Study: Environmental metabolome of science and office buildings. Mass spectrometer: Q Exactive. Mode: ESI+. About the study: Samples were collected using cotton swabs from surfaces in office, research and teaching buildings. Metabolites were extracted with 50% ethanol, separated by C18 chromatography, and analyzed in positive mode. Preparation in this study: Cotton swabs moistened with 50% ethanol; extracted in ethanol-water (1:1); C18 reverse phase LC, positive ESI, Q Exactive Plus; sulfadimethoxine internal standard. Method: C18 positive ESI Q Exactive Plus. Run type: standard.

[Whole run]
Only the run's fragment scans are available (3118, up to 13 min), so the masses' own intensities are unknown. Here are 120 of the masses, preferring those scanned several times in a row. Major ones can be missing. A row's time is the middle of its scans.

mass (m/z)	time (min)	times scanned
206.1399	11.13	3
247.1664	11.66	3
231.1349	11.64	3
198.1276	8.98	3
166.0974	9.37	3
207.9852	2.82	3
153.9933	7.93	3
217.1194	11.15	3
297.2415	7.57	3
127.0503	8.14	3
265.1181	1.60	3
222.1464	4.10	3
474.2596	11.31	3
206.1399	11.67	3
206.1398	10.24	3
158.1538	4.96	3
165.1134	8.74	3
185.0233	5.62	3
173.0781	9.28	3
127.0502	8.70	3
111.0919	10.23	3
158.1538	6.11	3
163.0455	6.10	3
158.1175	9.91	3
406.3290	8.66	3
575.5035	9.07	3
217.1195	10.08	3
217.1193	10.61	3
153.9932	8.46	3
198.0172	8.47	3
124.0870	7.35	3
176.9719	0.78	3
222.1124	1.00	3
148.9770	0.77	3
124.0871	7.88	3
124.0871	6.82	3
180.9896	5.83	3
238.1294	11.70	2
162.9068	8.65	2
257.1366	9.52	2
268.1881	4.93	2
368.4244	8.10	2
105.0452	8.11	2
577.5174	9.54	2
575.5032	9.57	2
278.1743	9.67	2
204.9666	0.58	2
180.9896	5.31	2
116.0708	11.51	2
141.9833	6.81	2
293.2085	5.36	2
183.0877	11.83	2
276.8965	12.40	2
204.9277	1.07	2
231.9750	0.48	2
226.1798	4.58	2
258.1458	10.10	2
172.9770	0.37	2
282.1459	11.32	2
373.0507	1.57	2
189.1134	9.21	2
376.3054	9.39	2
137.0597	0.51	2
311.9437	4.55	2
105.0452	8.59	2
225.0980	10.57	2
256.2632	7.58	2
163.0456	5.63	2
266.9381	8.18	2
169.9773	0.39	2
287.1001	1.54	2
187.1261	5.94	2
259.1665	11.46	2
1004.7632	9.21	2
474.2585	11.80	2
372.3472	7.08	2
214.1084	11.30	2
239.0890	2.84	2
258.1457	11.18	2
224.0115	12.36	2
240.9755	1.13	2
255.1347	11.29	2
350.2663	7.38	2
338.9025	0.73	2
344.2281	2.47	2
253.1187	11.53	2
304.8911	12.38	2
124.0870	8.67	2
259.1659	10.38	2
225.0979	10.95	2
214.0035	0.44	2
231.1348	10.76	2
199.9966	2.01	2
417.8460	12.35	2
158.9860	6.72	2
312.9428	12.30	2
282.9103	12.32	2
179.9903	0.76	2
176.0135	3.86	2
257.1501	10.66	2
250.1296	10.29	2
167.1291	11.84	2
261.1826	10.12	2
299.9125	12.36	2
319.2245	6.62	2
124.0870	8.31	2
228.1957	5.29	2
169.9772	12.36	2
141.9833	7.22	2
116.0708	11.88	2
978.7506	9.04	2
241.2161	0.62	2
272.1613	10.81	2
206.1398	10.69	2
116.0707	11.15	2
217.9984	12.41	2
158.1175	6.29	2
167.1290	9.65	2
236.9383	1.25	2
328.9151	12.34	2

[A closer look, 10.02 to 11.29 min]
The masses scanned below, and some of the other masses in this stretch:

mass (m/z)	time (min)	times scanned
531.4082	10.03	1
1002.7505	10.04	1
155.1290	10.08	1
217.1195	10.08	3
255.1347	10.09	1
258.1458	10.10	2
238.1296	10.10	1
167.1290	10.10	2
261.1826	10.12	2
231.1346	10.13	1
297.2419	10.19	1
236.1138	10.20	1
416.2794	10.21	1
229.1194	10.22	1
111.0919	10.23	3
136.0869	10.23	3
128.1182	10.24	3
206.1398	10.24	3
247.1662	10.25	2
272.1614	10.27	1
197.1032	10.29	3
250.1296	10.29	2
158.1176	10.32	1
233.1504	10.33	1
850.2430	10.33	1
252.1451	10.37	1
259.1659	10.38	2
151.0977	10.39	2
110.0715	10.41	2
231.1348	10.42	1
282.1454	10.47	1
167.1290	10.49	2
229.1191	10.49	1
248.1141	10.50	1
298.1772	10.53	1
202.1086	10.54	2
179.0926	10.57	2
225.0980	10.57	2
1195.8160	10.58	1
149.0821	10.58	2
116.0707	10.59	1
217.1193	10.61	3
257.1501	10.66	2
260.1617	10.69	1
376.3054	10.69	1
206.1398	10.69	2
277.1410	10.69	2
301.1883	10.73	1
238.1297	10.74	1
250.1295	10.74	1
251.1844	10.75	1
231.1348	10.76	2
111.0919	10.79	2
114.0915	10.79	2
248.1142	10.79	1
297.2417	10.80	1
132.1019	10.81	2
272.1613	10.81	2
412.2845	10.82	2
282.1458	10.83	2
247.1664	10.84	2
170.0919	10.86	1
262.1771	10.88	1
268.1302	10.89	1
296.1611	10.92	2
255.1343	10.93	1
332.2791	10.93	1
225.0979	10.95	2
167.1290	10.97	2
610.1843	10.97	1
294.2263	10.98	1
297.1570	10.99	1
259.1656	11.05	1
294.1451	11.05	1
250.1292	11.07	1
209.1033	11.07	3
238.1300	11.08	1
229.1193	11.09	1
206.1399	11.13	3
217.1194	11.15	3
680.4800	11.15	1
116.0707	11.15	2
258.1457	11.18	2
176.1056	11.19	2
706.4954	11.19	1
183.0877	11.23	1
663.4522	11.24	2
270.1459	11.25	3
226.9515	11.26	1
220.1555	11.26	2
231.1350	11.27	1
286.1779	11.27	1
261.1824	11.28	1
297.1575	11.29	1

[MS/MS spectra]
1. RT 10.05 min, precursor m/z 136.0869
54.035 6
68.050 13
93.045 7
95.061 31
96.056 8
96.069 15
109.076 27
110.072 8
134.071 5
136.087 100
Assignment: The ion is C7H10N3+. (p = 0.94).
Annotated peaks: 54.035: C3H4N+ (loss of C4H6N2); 68.050: C4H6N+ (loss of C3H4N2); 93.045: C5H5N2+ (loss of C2H5N); 95.061: C5H7N2+ (loss of C2H3N); 96.056: C4H6N3+ (loss of C3H4); 109.076: C6H9N2+ (loss of HCN); 110.072: C5H8N3+ (loss of C2H2); 136.087: C7H10N3+ precursor

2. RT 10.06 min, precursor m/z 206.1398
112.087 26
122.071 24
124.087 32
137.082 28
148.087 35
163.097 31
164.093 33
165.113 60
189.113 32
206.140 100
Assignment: The ion is C10H16N5+. (p = 0.97).
Annotated peaks: 112.087: C5H10N3+ (loss of C5H6N2); 122.071: C6H8N3+ (loss of C4H8N2); 124.087: C6H10N3+ (loss of C4H6N2); 137.082: C6H9N4+ (loss of C4H7N); 148.087: C8H10N3+ (loss of C2H6N2); 163.097: C8H11N4+ (loss of C2H5N); 164.093: C7H10N5+ (loss of C3H6); 165.113: C8H13N4+ (loss of C2H3N); 189.113: C10H13N4+ (loss of NH3); 206.140: C10H16N5+ precursor

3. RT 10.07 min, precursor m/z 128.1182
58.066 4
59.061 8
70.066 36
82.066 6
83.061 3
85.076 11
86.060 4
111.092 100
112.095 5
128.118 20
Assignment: The ion is C6H14N3+. (p = 1.00).
Annotated peaks: 58.066: C3H8N+ (loss of C3H6N2); 59.061: C2H7N2+ (loss of C4H7N); 70.066: C4H8N+ (loss of C2H6N2); 82.066: C5H8N+ (loss of CH6N2); 85.076: C4H9N2+ (loss of C2H5N); 111.092: C6H11N2+ (loss of NH3); 128.118: C6H14N3+ precursor
Chance of each structure for C6H13N3 [M+H]+: 0.10 2-(2-methyl-4,5-dihydroimidazol-1-yl)ethanamine, CC1=NCCN1CCN; 0.90 none of these

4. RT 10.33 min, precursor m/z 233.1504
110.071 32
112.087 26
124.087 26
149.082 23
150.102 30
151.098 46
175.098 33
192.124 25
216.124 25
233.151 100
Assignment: The ion is C11H17N6+. This ion alone may not settle the call. (p = 0.97).
Annotated peaks: 110.071: C5H8N3+; 112.087: C5H10N3+; 124.087: C6H10N3+; 149.082: C7H9N4+ (loss of C4H8N2); 150.102: C8H12N3+ (loss of C3H5N3); 151.098: C7H11N4+ (loss of C4H6N2); 175.098: C9H11N4+ (loss of C2H6N2); 192.124: C9H14N5+ (loss of C2H3N); 216.124: C11H14N5+ (loss of NH3); 233.151: C11H17N6+ precursor

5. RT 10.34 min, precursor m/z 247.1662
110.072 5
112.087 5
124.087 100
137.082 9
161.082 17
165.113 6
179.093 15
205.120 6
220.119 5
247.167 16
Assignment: The ion is C12H19N6+. (p = 0.97).
Annotated peaks: 110.072: C5H8N3+; 112.087: C5H10N3+; 124.087: C6H10N3+; 137.082: C6H9N4+; 161.082: C8H9N4+ (loss of C4H10N2); 165.113: C8H13N4+ (loss of C4H6N2); 205.120: C9H13N6+ (loss of C3H6); 247.167: C12H19N6+ precursor

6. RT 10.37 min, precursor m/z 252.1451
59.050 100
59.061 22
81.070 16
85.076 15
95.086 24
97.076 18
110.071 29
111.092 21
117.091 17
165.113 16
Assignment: Tentative formulas, best first: C11H18N5O2+, score 0.58. Top candidate: [M+H]+ of C11H17N5O2. Under C11H18N5O2+: assigned product ions: 165.113 C8H13N4+, 117.091 C6H13O2+, 111.092 C6H11N2+, 110.071 C5H8N3+, 97.076 C5H9N2+, 95.086 C7H11+, 85.076 C4H9N2+, 81.070 C6H9+, 59.061 C2H7N2+, 59.050 C3H7O+.

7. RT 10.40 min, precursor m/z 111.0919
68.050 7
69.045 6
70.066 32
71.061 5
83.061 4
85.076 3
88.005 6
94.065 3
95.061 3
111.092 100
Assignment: The ion is C6H11N2+. (p = 1.00).
Annotated peaks: 68.050: C4H6N+ (loss of C2H5N); 69.045: C3H5N2+ (loss of C3H6); 70.066: C4H8N+ (loss of C2H3N); 71.061: C3H7N2+ (loss of C3H4); 83.061: C4H7N2+ (loss of C2H4); 85.076: C4H9N2+ (loss of C2H2); 94.065: C6H8N+ (loss of NH3); 95.061: C5H7N2+ (loss of CH4); 111.092: C6H11N2+ precursor

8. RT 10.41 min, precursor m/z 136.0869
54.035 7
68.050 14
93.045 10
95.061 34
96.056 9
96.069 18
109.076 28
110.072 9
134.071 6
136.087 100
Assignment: The ion is C7H10N3+. (p = 1.00).
Annotated peaks: 54.035: C3H4N+ (loss of C4H6N2); 68.050: C4H6N+ (loss of C3H4N2); 93.045: C5H5N2+ (loss of C2H5N); 95.061: C5H7N2+ (loss of C2H3N); 96.056: C4H6N3+ (loss of C3H4); 109.076: C6H9N2+ (loss of HCN); 110.072: C5H8N3+ (loss of C2H2); 136.087: C7H10N3+ precursor

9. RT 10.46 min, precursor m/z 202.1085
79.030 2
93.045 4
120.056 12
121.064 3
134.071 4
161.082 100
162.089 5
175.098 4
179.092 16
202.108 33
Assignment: The ion is C10H12N5+. (p = 0.99).
Annotated peaks: 120.056: C6H6N3+ (loss of C4H6N2); 134.071: C7H8N3+ (loss of C3H4N2); 161.082: C8H9N4+ (loss of C2H3N); 202.108: C10H12N5+ precursor

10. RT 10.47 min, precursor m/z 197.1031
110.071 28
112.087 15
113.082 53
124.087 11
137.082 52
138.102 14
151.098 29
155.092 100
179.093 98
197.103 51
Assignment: The ion is C8H13N4O2+. (p = 0.99).
Annotated peaks: 110.071: C5H8N3+ (loss of C3H5NO2); 112.087: C5H10N3+ (loss of C3H3NO2); 113.082: C4H9N4+ (loss of C4H4O2); 124.087: C6H10N3+ (loss of C2H3NO2); 137.082: C6H9N4+ (loss of C2H4O2); 138.102: C7H12N3+ (loss of CHNO2); 151.098: C7H11N4+ (loss of CH2O2); 155.092: C6H11N4O+ (loss of C2H2O); 179.093: C8H11N4O+ (loss of H2O); 197.103: C8H13N4O2+ precursor

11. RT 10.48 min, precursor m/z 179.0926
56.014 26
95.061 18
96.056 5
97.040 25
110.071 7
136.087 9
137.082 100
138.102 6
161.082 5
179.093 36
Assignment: The ion is C8H11N4O+. (p = 0.97).
Annotated peaks: 56.014: C2H2NO+; 95.061: C5H7N2+ (loss of C3H4N2O); 96.056: C4H6N3+ (loss of C4H5NO); 97.040: C4H5N2O+ (loss of C4H6N2); 110.071: C5H8N3+ (loss of C3H3NO); 136.087: C7H10N3+ (loss of HNCO); 137.082: C6H9N4+ (loss of C2H2O); 161.082: C8H9N4+ (loss of H2O); 179.093: C8H11N4O+ precursor

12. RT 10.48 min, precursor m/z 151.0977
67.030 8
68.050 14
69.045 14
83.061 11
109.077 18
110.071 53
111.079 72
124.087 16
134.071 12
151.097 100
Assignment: The ion is C7H11N4+. (p = 0.99).
Annotated peaks: 67.030: C3H3N2+ (loss of C4H8N2); 68.050: C4H6N+ (loss of C3H5N3); 69.045: C3H5N2+ (loss of C4H6N2); 83.061: C4H7N2+ (loss of C3H4N2); 109.077: C6H9N2+ (loss of CH2N2); 110.071: C5H8N3+ (loss of C2H3N); 124.087: C6H10N3+ (loss of HCN); 134.071: C7H8N3+ (loss of NH3); 151.097: C7H11N4+ precursor

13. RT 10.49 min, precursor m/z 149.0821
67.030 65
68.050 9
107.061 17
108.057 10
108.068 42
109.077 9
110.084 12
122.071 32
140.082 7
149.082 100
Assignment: The ion is C7H9N4+. (p = 1.00).
Annotated peaks: 67.030: C3H3N2+ (loss of C4H6N2); 68.050: C4H6N+ (loss of C3H3N3); 107.061: C6H7N2+ (loss of CH2N2); 108.057: C5H6N3+ (loss of C2H3N); 108.068: C6H8N2+•; 109.077: C6H9N2+ (loss of CN2); 122.071: C6H8N3+ (loss of HCN); 149.082: C7H9N4+ precursor

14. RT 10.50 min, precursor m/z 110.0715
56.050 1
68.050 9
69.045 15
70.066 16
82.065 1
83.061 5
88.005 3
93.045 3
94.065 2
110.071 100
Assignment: The ion is C5H8N3+. (p = 1.00).
Annotated peaks: 56.050: C3H6N+ (loss of C2H2N2); 68.050: C4H6N+ (loss of CH2N2); 69.045: C3H5N2+ (loss of C2H3N); 70.066: C4H8N+ (loss of CN2); 83.061: C4H7N2+ (loss of HCN); 93.045: C5H5N2+ (loss of NH3); 110.071: C5H8N3+ precursor

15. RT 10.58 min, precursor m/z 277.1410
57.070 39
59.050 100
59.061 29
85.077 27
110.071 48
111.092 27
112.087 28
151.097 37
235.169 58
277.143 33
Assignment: Low-mass fragments fit 151.097 C6H15O4+, 112.087 C5H10N3+, 111.092 C6H11N2+, 110.071 C5H8N3+, 85.077 C4H9N2+, 59.061 C2H7N2+, 59.050 C3H7O+, 57.070 C4H9+.

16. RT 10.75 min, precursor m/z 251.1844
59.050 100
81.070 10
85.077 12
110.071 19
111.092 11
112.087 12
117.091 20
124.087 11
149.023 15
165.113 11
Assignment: Ion C12H27O5+, likely [M+H]+ of C12H26O5; structure open. This scan alone may not settle the call. (p = 0.78).
Annotated peaks: 59.050: C3H7O+; 81.070: C6H9+; 117.091: C6H13O2+; 165.113: C7H17O4+ (loss of C5H10O)
Chance of each structure for C12H26O5 [M+H]+: 0.28 Tetrapropylene glycol, CC(O)COC(C)COC(C)COC(C)CO; 0.04 3-[3-[3-(3-hydroxypropoxy)propoxy]propoxy]propan-1-ol, OCCCOCCCOCCCOCCCO; 0.03 CC(O)COC(C)COCC(C)OCC(C)O; 0.65 none of these

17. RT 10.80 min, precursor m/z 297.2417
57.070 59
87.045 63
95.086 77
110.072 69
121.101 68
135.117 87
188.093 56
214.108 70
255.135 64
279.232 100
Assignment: The ion is C18H33O3+.

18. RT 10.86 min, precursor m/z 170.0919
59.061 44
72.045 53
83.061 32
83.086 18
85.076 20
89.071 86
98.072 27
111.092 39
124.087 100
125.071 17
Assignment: Mass differences fit CH3NO to 125.071, CH2O2 to 124.087. Tentative formulas, best first: C7H12N3O2+, score 0.73. Top candidate: [M+H]+ of C7H11N3O2. Under C7H12N3O2+: peaks explained: 125.071 C6H9N2O+, 124.087 C6H10N3+, 111.092 C6H11N2+, 98.072 C4H8N3+, 89.071 C3H9N2O+, 85.076 C4H9N2+, 83.086 C6H11+, 83.061 C4H7N2+, 72.045 C3H6NO+, 59.061 C2H7N2+.

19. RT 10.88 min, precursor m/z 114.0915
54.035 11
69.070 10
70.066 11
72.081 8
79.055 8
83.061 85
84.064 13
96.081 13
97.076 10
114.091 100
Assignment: Ion C6H12NO+, likely [M+H]+ of C6H11NO; structure open.

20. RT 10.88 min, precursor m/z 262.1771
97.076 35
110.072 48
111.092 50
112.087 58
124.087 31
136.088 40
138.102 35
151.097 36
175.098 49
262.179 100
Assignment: Ion formula probably C14H25NNaO2+. This ion alone may not settle the call.

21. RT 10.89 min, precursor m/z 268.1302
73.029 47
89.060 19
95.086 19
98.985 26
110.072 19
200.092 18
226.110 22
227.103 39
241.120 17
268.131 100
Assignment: Mass differences fit HCN to 241.120. Low-mass fragments fit 110.072 C5H8N3+, 95.086 C7H11+, 89.060 C4H9O2+, 73.029 C3H5O2+.

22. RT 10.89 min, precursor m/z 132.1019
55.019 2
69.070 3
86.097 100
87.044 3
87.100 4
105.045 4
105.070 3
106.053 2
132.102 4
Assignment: [M+H]+ of C6H13NO2; a weak lead is Leucine, CC(C)CC(N)C(=O)O or something close to it. (p = 0.53). Class: Carboxylic acids and derivatives.
Annotated peaks: 86.097: C5H12N+ (loss of CH2O2); 132.102: C6H14NO2+ precursor

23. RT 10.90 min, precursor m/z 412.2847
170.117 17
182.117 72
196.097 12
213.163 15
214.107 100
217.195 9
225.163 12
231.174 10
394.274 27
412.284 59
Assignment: The ion is C26H38NO3+. (p = 0.99). Class: Prenol lipids.
Annotated peaks: 170.117: C9H16NO2+; 182.117: C10H16NO2+; 196.097: C10H14NO3+; 213.163: C16H21+; 217.195: C16H25+; 225.163: C17H21+; 394.274: C26H36NO2+ (loss of H2O); 412.284: C26H38NO3+ precursor

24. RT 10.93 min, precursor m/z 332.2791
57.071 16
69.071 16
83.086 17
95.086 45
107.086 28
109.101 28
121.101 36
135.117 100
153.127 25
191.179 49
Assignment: Ion C18H38NO4+, likely [M+NH4]+ of C18H34O4; structure open. (p = 0.87).
Annotated peaks: 57.071: C4H9+; 69.071: C5H9+; 83.086: C6H11+; 95.086: C7H11+; 107.086: C8H11+; 109.101: C8H13+; 121.101: C9H13+; 135.117: C10H15+; 153.127: C10H17O+
Chance of each structure for C18H34O4 [M+NH4]+: 0.18 CC(C)CC(C)(C#CC(C)(CC(C)C)OCCO)OCCO; 0.82 none of these

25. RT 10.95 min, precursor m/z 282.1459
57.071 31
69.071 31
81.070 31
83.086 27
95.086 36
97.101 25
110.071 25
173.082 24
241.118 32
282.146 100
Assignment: Low-mass fragments fit 110.071 C5H8N3+, 97.101 C7H13+, 95.086 C7H11+, 83.086 C6H11+, 81.070 C6H9+, 69.071 C5H9+, 57.071 C4H9+.

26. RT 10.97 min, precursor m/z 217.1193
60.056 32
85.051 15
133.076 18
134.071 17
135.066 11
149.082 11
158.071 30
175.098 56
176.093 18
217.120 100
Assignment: Ion formula probably C10H13N6+. (p = 0.81).
Annotated peaks: 133.076: C8H9N2+ (loss of C2H4N4); 134.071: C7H8N3+ (loss of C3H5N3); 135.066: C6H7N4+ (loss of C4H6N2); 149.082: C7H9N4+ (loss of C3H4N2); 158.071: C9H8N3+ (loss of CH5N3); 175.098: C9H11N4+ (loss of CH2N2); 176.093: C8H10N5+ (loss of C2H3N); 217.120: C10H13N6+ precursor

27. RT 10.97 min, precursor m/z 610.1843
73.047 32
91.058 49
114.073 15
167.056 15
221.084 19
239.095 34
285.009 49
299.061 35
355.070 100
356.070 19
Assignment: Reads as siloxane background ion. (p = 0.95)

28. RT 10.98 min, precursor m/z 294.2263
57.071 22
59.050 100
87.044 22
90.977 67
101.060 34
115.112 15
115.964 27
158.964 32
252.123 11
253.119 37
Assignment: Ion formula probably C14H32NO5+. This scan alone may not settle the call. (p = 0.74).
Annotated peaks: 57.071: C4H9+; 59.050: C3H7O+; 87.044: C4H7O2+; 101.060: C5H9O2+; 115.112: C7H15O+

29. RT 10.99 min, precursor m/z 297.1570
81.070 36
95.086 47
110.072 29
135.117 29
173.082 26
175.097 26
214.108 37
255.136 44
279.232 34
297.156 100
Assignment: Ion formula probably C13H21N4O4+. The call may need more than this one scan. (p = 0.54).
Annotated peaks: 81.070: C6H9+; 95.086: C7H11+; 110.072: C5H8N3+; 135.117: C10H15+; 173.082: C8H13O4+; 214.108: C10H16NO4+ (loss of C3H5N3); 297.156: C13H21N4O4+ precursor

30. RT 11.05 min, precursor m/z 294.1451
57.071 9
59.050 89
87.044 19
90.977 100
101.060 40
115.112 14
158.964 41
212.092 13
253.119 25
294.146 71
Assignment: Low-mass fragments fit 115.112 C7H15O+, 101.060 C5H9O2+, 87.044 C4H7O2+, 59.050 C3H7O+.

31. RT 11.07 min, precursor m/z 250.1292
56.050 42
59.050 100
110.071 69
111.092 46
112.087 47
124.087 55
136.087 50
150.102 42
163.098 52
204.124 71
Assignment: Ion formula probably C11H16N5O2+. (p = 0.52).
Annotated peaks: 56.050: C3H6N+; 59.050: C3H7O+; 110.071: C5H8N3+; 111.092: C6H11N2+; 112.087: C5H10N3+; 124.087: C6H10N3+; 136.087: C7H10N3+; 150.102: C8H12N3+; 163.098: C8H11N4+ (loss of C3H5NO2); 204.124: C10H14N5+ (loss of CH2O2)
Chance of each structure for C11H15N5O2 [M+H]+: 0.15 O=C(O)C(Cc1cnc[nH]1)NCCc1cnc[nH]1 (in silico); 0.85 none of these

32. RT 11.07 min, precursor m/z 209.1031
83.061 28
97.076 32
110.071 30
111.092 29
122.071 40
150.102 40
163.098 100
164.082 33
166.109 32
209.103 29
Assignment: Ion formula probably C9H13N4O2+. (p = 0.78).
Annotated peaks: 83.061: C4H7N2+; 97.076: C5H9N2+; 110.071: C5H8N3+ (loss of C4H5NO2); 111.092: C6H11N2+ (loss of C3H2N2O2); 122.071: C6H8N3+ (loss of C3H5NO2); 150.102: C8H12N3+ (loss of CHNO2); 163.098: C8H11N4+ (loss of CH2O2); 164.082: C8H10N3O+ (loss of CH3NO); 209.103: C9H13N4O2+ precursor

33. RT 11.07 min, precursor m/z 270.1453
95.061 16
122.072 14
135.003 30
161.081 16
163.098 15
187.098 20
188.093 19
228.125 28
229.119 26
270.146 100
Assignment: Low-mass fragments fit 163.098 C8H11N4+, 161.081 C7H13O4+, 122.072 C6H8N3+, 95.061 C5H7N2+.

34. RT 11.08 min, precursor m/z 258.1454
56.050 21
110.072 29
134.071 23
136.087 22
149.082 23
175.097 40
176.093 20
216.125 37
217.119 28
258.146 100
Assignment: Ion formula probably C12H16N7+. This ion alone may not settle the call. (p = 0.58).
Annotated peaks: 56.050: C3H6N+; 110.072: C5H8N3+; 134.071: C7H8N3+; 136.087: C7H10N3+; 149.082: C7H9N4+; 175.097: C9H11N4+ (loss of C3H5N3); 176.093: C8H10N5+ (loss of C4H6N2); 216.125: C11H14N5+ (loss of CH2N2); 258.146: C12H16N7+ precursor

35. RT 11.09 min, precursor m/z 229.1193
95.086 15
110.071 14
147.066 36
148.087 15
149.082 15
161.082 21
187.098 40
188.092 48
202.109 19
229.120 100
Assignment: Ion formula probably C11H13N6+. (p = 0.57).
Annotated peaks: 95.086: C7H11+; 110.071: C5H8N3+; 147.066: C7H7N4+ (loss of C4H6N2); 148.087: C8H10N3+ (loss of C3H3N3); 149.082: C7H9N4+ (loss of C4H4N2); 161.082: C8H9N4+ (loss of C3H4N2); 187.098: C10H11N4+ (loss of CH2N2); 202.109: C10H12N5+ (loss of HCN); 229.120: C11H13N6+ precursor

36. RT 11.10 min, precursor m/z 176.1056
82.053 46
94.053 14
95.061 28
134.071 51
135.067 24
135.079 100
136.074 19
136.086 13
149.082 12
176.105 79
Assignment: Low-mass fragments fit 135.067 C6H7N4+, 134.071 C7H8N3+.

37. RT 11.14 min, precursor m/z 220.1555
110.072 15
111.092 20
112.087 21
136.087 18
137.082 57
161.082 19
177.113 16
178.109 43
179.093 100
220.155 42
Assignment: Ion formula probably C11H18N5+. (p = 0.52).
Annotated peaks: 110.072: C5H8N3+; 111.092: C6H11N2+; 112.087: C5H10N3+; 136.087: C7H10N3+ (loss of C4H8N2); 137.082: C6H9N4+ (loss of C5H9N); 161.082: C8H9N4+ (loss of C3H9N); 178.109: C8H12N5+ (loss of C3H6); 220.155: C11H18N5+ precursor

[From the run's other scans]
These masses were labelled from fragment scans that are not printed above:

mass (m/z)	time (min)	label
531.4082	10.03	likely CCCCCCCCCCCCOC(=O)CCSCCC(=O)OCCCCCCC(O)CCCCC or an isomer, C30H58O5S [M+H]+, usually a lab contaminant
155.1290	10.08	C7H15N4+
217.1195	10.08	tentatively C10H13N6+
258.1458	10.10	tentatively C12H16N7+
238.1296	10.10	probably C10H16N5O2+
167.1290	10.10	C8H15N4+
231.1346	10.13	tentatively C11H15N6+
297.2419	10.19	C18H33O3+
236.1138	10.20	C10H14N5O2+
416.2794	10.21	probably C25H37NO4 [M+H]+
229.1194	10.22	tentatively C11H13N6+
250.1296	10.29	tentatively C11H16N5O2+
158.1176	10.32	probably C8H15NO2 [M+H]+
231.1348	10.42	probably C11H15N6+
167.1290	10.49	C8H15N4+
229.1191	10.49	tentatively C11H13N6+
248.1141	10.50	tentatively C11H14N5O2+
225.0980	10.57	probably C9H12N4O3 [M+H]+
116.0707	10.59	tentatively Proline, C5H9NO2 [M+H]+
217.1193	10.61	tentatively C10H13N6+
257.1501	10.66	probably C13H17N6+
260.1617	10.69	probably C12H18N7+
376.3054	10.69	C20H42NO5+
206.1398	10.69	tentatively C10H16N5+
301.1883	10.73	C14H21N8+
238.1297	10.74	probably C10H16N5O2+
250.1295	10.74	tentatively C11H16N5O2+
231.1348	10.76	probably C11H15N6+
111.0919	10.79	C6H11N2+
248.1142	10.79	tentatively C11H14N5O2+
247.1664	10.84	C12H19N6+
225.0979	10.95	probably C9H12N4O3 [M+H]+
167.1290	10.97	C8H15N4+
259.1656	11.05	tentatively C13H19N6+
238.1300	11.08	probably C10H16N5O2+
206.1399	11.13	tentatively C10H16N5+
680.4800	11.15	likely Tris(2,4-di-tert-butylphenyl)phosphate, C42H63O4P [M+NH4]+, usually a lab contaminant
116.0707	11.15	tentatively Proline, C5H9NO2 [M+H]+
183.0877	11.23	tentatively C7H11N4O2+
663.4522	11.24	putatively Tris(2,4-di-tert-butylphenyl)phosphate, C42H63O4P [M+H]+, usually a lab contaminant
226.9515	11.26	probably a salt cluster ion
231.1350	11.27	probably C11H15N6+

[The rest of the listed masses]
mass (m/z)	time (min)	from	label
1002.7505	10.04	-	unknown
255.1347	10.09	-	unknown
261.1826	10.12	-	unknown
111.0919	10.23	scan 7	C6H11N2+
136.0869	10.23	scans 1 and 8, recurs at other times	C7H10N3+ (perhaps background, or a peak's tail)
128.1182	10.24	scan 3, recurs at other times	C6H14N3+ (perhaps background, or a peak's tail)
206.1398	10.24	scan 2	C10H16N5+
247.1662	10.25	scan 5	C12H19N6+
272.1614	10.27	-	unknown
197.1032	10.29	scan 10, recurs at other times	C8H13N4O2+ (perhaps background, or a peak's tail)
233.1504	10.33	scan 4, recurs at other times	probably C11H17N6+ (perhaps background, or a peak's tail)
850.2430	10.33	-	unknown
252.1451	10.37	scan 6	unknown
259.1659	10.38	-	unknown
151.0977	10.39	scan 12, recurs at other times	C7H11N4+ (perhaps background, or a peak's tail)
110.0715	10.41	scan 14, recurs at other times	C5H8N3+ (perhaps background, or a peak's tail)
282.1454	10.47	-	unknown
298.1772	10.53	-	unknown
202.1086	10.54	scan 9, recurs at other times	C10H12N5+ (perhaps background, or a peak's tail)
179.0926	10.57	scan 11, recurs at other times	C8H11N4O+ (perhaps background, or a peak's tail)
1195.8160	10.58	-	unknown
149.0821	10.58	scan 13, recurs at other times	C7H9N4+ (perhaps background, or a peak's tail)
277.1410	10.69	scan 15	unknown
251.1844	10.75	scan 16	probably C12H26O5 [M+H]+
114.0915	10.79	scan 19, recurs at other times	probably C6H11NO [M+H]+ (perhaps background, or a peak's tail)
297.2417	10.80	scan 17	probably C18H33O3+
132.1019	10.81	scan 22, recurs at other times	tentatively Leucine or an isomer, C6H13NO2 [M+H]+ (perhaps background, or a peak's tail)
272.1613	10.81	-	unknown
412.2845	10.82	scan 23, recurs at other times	C26H38NO3+ (perhaps background, or a peak's tail)
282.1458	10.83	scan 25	unknown
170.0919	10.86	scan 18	unknown
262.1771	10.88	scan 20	tentatively C14H25NNaO2+
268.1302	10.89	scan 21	unknown
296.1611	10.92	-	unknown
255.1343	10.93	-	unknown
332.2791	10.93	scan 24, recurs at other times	probably C18H34O4 [M+NH4]+ (perhaps background, or a peak's tail)
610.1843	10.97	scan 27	probably a siloxane background ion
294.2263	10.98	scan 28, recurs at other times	tentatively C14H32NO5+ (perhaps background, or a peak's tail)
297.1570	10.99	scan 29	tentatively C13H21N4O4+
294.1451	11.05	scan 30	unknown
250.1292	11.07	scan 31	tentatively C11H16N5O2+
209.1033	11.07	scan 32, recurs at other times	tentatively C9H13N4O2+ (perhaps background, or a peak's tail)
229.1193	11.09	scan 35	tentatively C11H13N6+
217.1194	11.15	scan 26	tentatively C10H13N6+
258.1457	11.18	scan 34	tentatively C12H16N7+
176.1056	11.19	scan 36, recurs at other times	unknown (perhaps background, or a peak's tail)
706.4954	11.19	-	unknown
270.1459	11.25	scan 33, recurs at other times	unknown (perhaps background, or a peak's tail)
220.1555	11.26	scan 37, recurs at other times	tentatively C11H18N5+ (perhaps background, or a peak's tail)
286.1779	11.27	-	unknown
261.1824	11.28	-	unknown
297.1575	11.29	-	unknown